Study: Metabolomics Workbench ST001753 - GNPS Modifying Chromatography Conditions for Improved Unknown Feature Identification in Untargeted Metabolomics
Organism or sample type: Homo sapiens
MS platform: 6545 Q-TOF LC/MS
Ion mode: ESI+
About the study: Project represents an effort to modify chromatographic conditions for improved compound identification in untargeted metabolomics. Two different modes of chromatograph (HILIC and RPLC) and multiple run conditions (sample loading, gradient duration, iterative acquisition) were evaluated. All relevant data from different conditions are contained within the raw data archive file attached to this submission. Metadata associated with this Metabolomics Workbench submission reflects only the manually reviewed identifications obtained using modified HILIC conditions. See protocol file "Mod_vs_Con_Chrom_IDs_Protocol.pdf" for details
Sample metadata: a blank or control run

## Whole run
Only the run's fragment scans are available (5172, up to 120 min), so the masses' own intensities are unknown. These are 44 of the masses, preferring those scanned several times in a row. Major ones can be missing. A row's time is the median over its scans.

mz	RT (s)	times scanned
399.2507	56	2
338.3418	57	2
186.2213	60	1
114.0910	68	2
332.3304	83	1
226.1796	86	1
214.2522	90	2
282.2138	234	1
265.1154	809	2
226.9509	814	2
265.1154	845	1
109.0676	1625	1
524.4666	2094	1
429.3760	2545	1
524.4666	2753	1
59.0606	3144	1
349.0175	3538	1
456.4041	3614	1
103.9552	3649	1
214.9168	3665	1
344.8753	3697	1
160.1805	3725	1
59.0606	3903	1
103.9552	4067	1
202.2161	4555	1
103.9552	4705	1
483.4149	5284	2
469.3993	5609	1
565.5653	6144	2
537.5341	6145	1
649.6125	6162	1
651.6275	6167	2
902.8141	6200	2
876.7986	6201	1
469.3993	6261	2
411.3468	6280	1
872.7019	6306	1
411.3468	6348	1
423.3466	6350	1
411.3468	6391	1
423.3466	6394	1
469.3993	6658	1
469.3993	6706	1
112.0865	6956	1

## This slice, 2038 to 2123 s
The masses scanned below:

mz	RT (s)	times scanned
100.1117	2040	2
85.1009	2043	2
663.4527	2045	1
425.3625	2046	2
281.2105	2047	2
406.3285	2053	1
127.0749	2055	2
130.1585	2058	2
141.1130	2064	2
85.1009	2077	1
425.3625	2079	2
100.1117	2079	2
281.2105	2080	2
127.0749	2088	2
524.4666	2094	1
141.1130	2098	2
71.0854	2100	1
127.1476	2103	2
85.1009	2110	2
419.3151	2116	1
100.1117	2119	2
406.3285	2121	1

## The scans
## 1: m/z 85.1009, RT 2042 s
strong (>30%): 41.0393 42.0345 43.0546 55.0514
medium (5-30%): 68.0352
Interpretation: The ion is C6H13+.
Peaks:
43.0546 = C3H7+ (C3H6 lost)
41.0393 = C3H5+ (C3H8 lost)

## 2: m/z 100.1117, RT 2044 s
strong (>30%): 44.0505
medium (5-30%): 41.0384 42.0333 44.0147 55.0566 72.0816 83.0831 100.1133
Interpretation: Ion C6H14N+, likely [M+H]+ of C6H13N; structure open.
Peaks:
100.1133 = C6H14N+ precursor
72.0816 = C4H10N+ (C2H4 lost)
44.0505 = C2H6N+ (C4H8 lost)
42.0333 = C2H4N+ (C4H10 lost)
41.0384 = C3H5+ (C3H9N lost)

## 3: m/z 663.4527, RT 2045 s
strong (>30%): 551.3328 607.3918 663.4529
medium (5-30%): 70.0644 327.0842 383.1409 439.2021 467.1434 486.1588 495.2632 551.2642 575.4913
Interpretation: Precursor loses C4H8 to 607.3918. Low-mass fragments fit 70.0644 C4H8N+. Formula: undetermined. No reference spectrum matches.

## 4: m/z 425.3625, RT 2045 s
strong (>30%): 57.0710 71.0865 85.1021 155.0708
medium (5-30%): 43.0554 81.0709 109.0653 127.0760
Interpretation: [M+H]+ of DINCH (C26H48O4); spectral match. CC(C)CCCCCCOC(=O)C1CCCCC1C(=O)OCCCCCCC(C)C.
Peaks:
155.0708 = C8H11O3+
127.0760 = C7H11O2+
109.0653 = C7H9O+
85.1021 = C6H13+ (*CCCC(C)C)
81.0709 = C6H9+
71.0865 = C5H11+ (*CCC(C)C)
57.0710 = C4H9+ (*CC(C)C)

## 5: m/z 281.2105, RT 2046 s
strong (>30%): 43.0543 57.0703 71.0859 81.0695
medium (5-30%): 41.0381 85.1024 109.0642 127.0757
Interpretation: The ion is C17H29O3+.
Peaks:
127.0757 = C7H11O2+
109.0642 = C7H9O+
81.0695 = C6H9+
71.0859 = C5H11+
57.0703 = C4H9+
43.0543 = C3H7+
41.0381 = C3H5+

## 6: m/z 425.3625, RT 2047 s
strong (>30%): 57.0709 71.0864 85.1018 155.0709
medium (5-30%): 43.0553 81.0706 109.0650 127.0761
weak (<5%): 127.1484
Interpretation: [M+H]+, C26H48O4, CC(C)CCCCCCOC(=O)C1CCCCC1C(=O)OCCCCCCC(C)C, DINCH [level 2].
Peaks:
155.0709 = C8H11O3+
127.1484 = C9H19+ (*CCCCCCC(C)C)
127.0761 = C7H11O2+
109.0650 = C7H9O+
85.1018 = C6H13+ (*CCCC(C)C)
81.0706 = C6H9+
71.0864 = C5H11+ (*CCC(C)C)
57.0709 = C4H9+ (*CC(C)C)

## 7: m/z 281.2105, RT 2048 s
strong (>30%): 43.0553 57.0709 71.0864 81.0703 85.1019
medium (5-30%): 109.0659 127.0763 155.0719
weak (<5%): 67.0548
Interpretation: The ion is C17H29O3+.
Peaks:
127.0763 = C7H11O2+
109.0659 = C7H9O+
85.1019 = C6H13+
81.0703 = C6H9+
71.0864 = C5H11+
67.0548 = C5H7+
57.0709 = C4H9+
43.0553 = C3H7+

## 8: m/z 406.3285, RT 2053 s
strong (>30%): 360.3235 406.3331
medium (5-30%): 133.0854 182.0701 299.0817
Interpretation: Precursor loses CH2O2 to 360.3235. Ranked ion formulas (unconfirmed): C20H44N3O5+ 0.25. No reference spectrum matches.

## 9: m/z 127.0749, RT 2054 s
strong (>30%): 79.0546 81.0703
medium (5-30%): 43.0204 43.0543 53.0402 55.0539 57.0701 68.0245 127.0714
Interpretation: Ion C7H11O2+, likely [M+H]+ of C7H10O2; structure open.
Peaks:
81.0703 = C6H9+ (CH2O2 lost)
79.0546 = C6H7+ (CH4O2 lost)
57.0701 = C4H9+ (C3H2O2 lost)
55.0539 = C4H7+ (C3H4O2 lost)
43.0543 = C3H7+ (C4H4O2 lost)

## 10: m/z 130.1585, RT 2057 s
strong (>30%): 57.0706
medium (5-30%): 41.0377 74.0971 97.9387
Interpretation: The ion is C8H20N+. Likely class: Organonitrogen compounds.
Peaks:
74.0971 = C4H12N+ (C4H8 lost)
57.0706 = C4H9+ (C4H11N lost)
41.0377 = C3H5+

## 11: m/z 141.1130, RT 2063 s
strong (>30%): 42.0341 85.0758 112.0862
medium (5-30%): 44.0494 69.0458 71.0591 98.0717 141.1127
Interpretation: [M+H]+, C6H12N4, C1N2CN3CN1CN(C2)C3, Methenamine [level 2] Stereochemistry is not determined.
Peaks:
141.1127 = C6H13N4+ precursor
112.0862 = C5H10N3+ (CH3N lost)
98.0717 = C4H8N3+ (C2H5N lost)
85.0758 = C4H9N2+ (C2H4N2 lost)
69.0458 = C3H5N2+ (C3H8N2 lost)
44.0494 = C2H6N+ (C4H7N3 lost)
42.0341 = C2H4N+ (C4H9N3 lost)

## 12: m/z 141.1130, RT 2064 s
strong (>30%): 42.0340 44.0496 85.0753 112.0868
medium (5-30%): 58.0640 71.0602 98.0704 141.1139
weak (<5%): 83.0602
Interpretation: Level 2: Methenamine | C6H12N4 | [M+H]+ | C1N2CN3CN1CN(C2)C3.
Peaks:
141.1139 = C6H13N4+ precursor
112.0868 = C5H10N3+ (CH3N lost)
98.0704 = C4H8N3+ (C2H5N lost)
85.0753 = C4H9N2+ (C2H4N2 lost)
83.0602 = C4H7N2+ (C2H6N2 lost)
71.0602 = C3H7N2+ (C3H6N2 lost)
44.0496 = C2H6N+ (C4H7N3 lost)
42.0340 = C2H4N+ (C4H9N3 lost)

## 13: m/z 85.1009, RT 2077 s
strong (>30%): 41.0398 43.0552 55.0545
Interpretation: The ion is C6H13+.
Peaks:
55.0545 = C4H7+ (C2H6 lost)
43.0552 = C3H7+ (C3H6 lost)

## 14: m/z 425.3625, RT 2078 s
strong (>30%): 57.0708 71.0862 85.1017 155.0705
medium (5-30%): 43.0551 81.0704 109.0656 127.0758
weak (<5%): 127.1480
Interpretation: Level 2: DINCH | C26H48O4 | [M+H]+ | C1CCC(C(=O)OCCCCCCC(C)C)C(C(=O)OCCCCCCC(C)C)C1 Isomers are not excluded.
Peaks:
155.0705 = C8H11O3+
127.1480 = C9H19+ (*CCCCCCC(C)C)
127.0758 = C7H11O2+
109.0656 = C7H9O+
85.1017 = C6H13+ (*CCCC(C)C)
81.0704 = C6H9+
71.0862 = C5H11+ (*CCC(C)C)
57.0708 = C4H9+ (*CC(C)C)

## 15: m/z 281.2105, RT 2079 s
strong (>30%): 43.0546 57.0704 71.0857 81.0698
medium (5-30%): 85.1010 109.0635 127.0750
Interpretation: The ion is C17H29O3+.
Peaks:
127.0750 = C7H11O2+
85.1010 = C6H13+
81.0698 = C6H9+
71.0857 = C5H11+
57.0704 = C4H9+
43.0546 = C3H7+

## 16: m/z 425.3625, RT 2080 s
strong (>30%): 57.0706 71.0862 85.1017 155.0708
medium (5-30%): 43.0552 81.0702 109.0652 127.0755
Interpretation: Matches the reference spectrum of DINCH. Formula C26H48O4, ion [M+H]+, structure CC(C)CCCCCCOC(=O)C1CCCCC1C(=O)OCCCCCCC(C)C.
Peaks:
155.0708 = C8H11O3+
127.0755 = C7H11O2+
109.0652 = C7H9O+
85.1017 = C6H13+ (*CCCC(C)C)
81.0702 = C6H9+
71.0862 = C5H11+ (*CCC(C)C)
57.0706 = C4H9+ (*CC(C)C)

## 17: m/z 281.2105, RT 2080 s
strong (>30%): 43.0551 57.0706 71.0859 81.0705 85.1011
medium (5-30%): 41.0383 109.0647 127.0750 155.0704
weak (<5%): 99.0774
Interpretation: The ion is C17H29O3+.
Peaks:
155.0704 = C8H11O3+
127.0750 = C7H11O2+
109.0647 = C7H9O+
85.1011 = C6H13+
81.0705 = C6H9+
71.0859 = C5H11+
57.0706 = C4H9+
43.0551 = C3H7+
41.0383 = C3H5+

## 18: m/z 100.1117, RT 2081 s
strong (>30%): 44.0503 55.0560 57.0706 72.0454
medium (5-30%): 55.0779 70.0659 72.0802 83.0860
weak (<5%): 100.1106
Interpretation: Ion C6H14N+, likely [M+H]+ of C6H13N; structure open.
Peaks:
83.0860 = C6H11+ (NH3 lost)
72.0802 = C4H10N+ (C2H4 lost)
70.0659 = C4H8N+ (C2H6 lost)
57.0706 = C4H9+ (C2H5N lost)
44.0503 = C2H6N+ (C4H8 lost)

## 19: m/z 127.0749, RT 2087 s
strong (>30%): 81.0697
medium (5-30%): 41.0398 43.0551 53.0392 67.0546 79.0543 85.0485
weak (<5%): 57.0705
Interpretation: Ion C7H11O2+, likely [M+H]+ of C7H10O2; structure open.
Peaks:
81.0697 = C6H9+ (CH2O2 lost)
79.0543 = C6H7+ (CH4O2 lost)
67.0546 = C5H7+ (C2H4O2 lost)
57.0705 = C4H9+ (C3H2O2 lost)
53.0392 = C4H5+ (C3H6O2 lost)
43.0551 = C3H7+ (C4H4O2 lost)

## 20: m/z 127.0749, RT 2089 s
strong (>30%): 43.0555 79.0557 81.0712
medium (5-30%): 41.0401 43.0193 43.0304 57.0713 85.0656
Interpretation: Tentative composition C7H11O2+. This spectrum alone may not be enough to confirm it.

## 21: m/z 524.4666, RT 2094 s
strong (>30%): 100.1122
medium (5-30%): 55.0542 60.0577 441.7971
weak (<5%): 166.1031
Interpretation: Ranked ion formulas (unconfirmed): C32H62NO4+ 0.51. Under C32H62NO4+: peaks explained: 100.1122 C6H14N+, 55.0542 C4H7+. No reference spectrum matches.

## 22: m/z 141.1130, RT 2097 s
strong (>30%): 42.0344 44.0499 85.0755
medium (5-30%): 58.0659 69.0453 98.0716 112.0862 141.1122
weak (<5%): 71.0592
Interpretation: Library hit: Methenamine; C6H12N4; [M+H]+; N12CN3CN(C1)CN(C3)C2.
Peaks:
141.1122 = C6H13N4+ precursor
112.0862 = C5H10N3+ (CH3N lost)
98.0716 = C4H8N3+ (C2H5N lost)
85.0755 = C4H9N2+ (C2H4N2 lost)
69.0453 = C3H5N2+ (C3H8N2 lost)
58.0659 = C3H8N+ (C3H5N3 lost)
44.0499 = C2H6N+ (C4H7N3 lost)
42.0344 = C2H4N+ (C4H9N3 lost)

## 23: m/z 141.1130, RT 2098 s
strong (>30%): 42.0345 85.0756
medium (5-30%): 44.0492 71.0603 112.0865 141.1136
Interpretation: C6H12N4, seen as [M+H]+. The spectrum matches Methenamine, C1N2CN3CN1CN(C2)C3 (MSI level 2). Isomers are not excluded.
Peaks:
141.1136 = C6H13N4+ precursor
112.0865 = C5H10N3+ (CH3N lost)
85.0756 = C4H9N2+ (C2H4N2 lost)
71.0603 = C3H7N2+ (C3H6N2 lost)
44.0492 = C2H6N+ (C4H7N3 lost)
42.0345 = C2H4N+ (C4H9N3 lost)

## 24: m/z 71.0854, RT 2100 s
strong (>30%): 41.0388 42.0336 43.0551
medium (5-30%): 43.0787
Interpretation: The ion is C5H11+.
Peaks:
43.0551 = C3H7+ (C2H4 lost)
41.0388 = C3H5+ (C2H6 lost)

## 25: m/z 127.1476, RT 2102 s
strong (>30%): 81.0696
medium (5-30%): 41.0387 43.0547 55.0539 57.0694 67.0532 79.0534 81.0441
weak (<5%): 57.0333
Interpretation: The ion is C9H19+. Some main peaks are unassigned, so the spectrum may be mixed.

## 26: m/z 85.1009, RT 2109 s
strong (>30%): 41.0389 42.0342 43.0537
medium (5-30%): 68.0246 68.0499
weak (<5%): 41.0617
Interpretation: The ion is C6H13+.
Peaks:
43.0537 = C3H7+ (C3H6 lost)
41.0389 = C3H5+ (C3H8 lost)

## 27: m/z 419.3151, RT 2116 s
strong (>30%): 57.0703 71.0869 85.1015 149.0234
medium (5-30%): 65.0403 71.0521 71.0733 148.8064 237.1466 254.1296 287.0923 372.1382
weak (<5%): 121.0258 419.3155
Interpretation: Tentative composition C26H43O4+. This spectrum alone may not be enough to confirm it.
Peaks:
419.3155 = C26H43O4+ precursor
149.0234 = C8H5O3+
85.1015 = C6H13+
57.0703 = C4H9+

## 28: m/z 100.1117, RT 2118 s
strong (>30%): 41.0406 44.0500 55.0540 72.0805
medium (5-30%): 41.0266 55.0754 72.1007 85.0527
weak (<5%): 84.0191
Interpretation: Ion C6H14N+, likely [M+H]+ of C6H13N; structure open.
Peaks:
72.0805 = C4H10N+ (C2H4 lost)
55.0540 = C4H7+ (C2H7N lost)
44.0500 = C2H6N+ (C4H8 lost)

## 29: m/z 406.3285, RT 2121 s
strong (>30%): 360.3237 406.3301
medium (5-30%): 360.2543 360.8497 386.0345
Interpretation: Precursor loses CH2O2 to 360.3237. Ranked ion formulas (unconfirmed): C20H44N3O5+ 0.15. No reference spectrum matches.

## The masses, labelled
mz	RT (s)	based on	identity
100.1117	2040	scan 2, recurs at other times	probably C6H13N [M+H]+ (perhaps background, or a peak's tail)
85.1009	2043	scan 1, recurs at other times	C6H13+ (perhaps background, or a peak's tail)
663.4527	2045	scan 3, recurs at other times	unknown (perhaps background, or a peak's tail)
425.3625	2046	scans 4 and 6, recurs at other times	putatively DINCH, C26H48O4 [M+H]+, usually a lab contaminant (perhaps background, or a peak's tail)
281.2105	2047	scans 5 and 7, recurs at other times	C17H29O3+ (perhaps background, or a peak's tail)
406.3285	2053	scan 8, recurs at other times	unknown (perhaps background, or a peak's tail)
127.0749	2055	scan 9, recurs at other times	probably C7H10O2 [M+H]+ (perhaps background, or a peak's tail)
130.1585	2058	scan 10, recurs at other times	C8H20N+ (perhaps background, or a peak's tail)
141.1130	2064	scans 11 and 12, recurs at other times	putatively Methenamine, C6H12N4 [M+H]+, usually a lab contaminant (perhaps background, or a peak's tail)
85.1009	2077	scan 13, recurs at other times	C6H13+ (perhaps background, or a peak's tail)
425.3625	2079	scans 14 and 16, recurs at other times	putatively DINCH, C26H48O4 [M+H]+, usually a lab contaminant (perhaps background, or a peak's tail)
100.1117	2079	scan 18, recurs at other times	probably C6H13N [M+H]+ (perhaps background, or a peak's tail)
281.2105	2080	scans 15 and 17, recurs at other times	C17H29O3+ (perhaps background, or a peak's tail)
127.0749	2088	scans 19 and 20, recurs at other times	probably C7H10O2 [M+H]+ (perhaps background, or a peak's tail)
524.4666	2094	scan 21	unknown
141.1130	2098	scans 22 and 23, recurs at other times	putatively Methenamine, C6H12N4 [M+H]+, usually a lab contaminant (perhaps background, or a peak's tail)
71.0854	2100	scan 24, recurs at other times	C5H11+ (perhaps background, or a peak's tail)
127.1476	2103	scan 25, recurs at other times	probably C9H19+ (the spectrum may be mixed) (perhaps background, or a peak's tail)
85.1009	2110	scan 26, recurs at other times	C6H13+ (perhaps background, or a peak's tail)
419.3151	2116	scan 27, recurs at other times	tentatively C26H43O4+ (perhaps background, or a peak's tail)
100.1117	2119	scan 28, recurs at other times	probably C6H13N [M+H]+ (perhaps background, or a peak's tail)
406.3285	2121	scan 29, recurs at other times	unknown (perhaps background, or a peak's tail)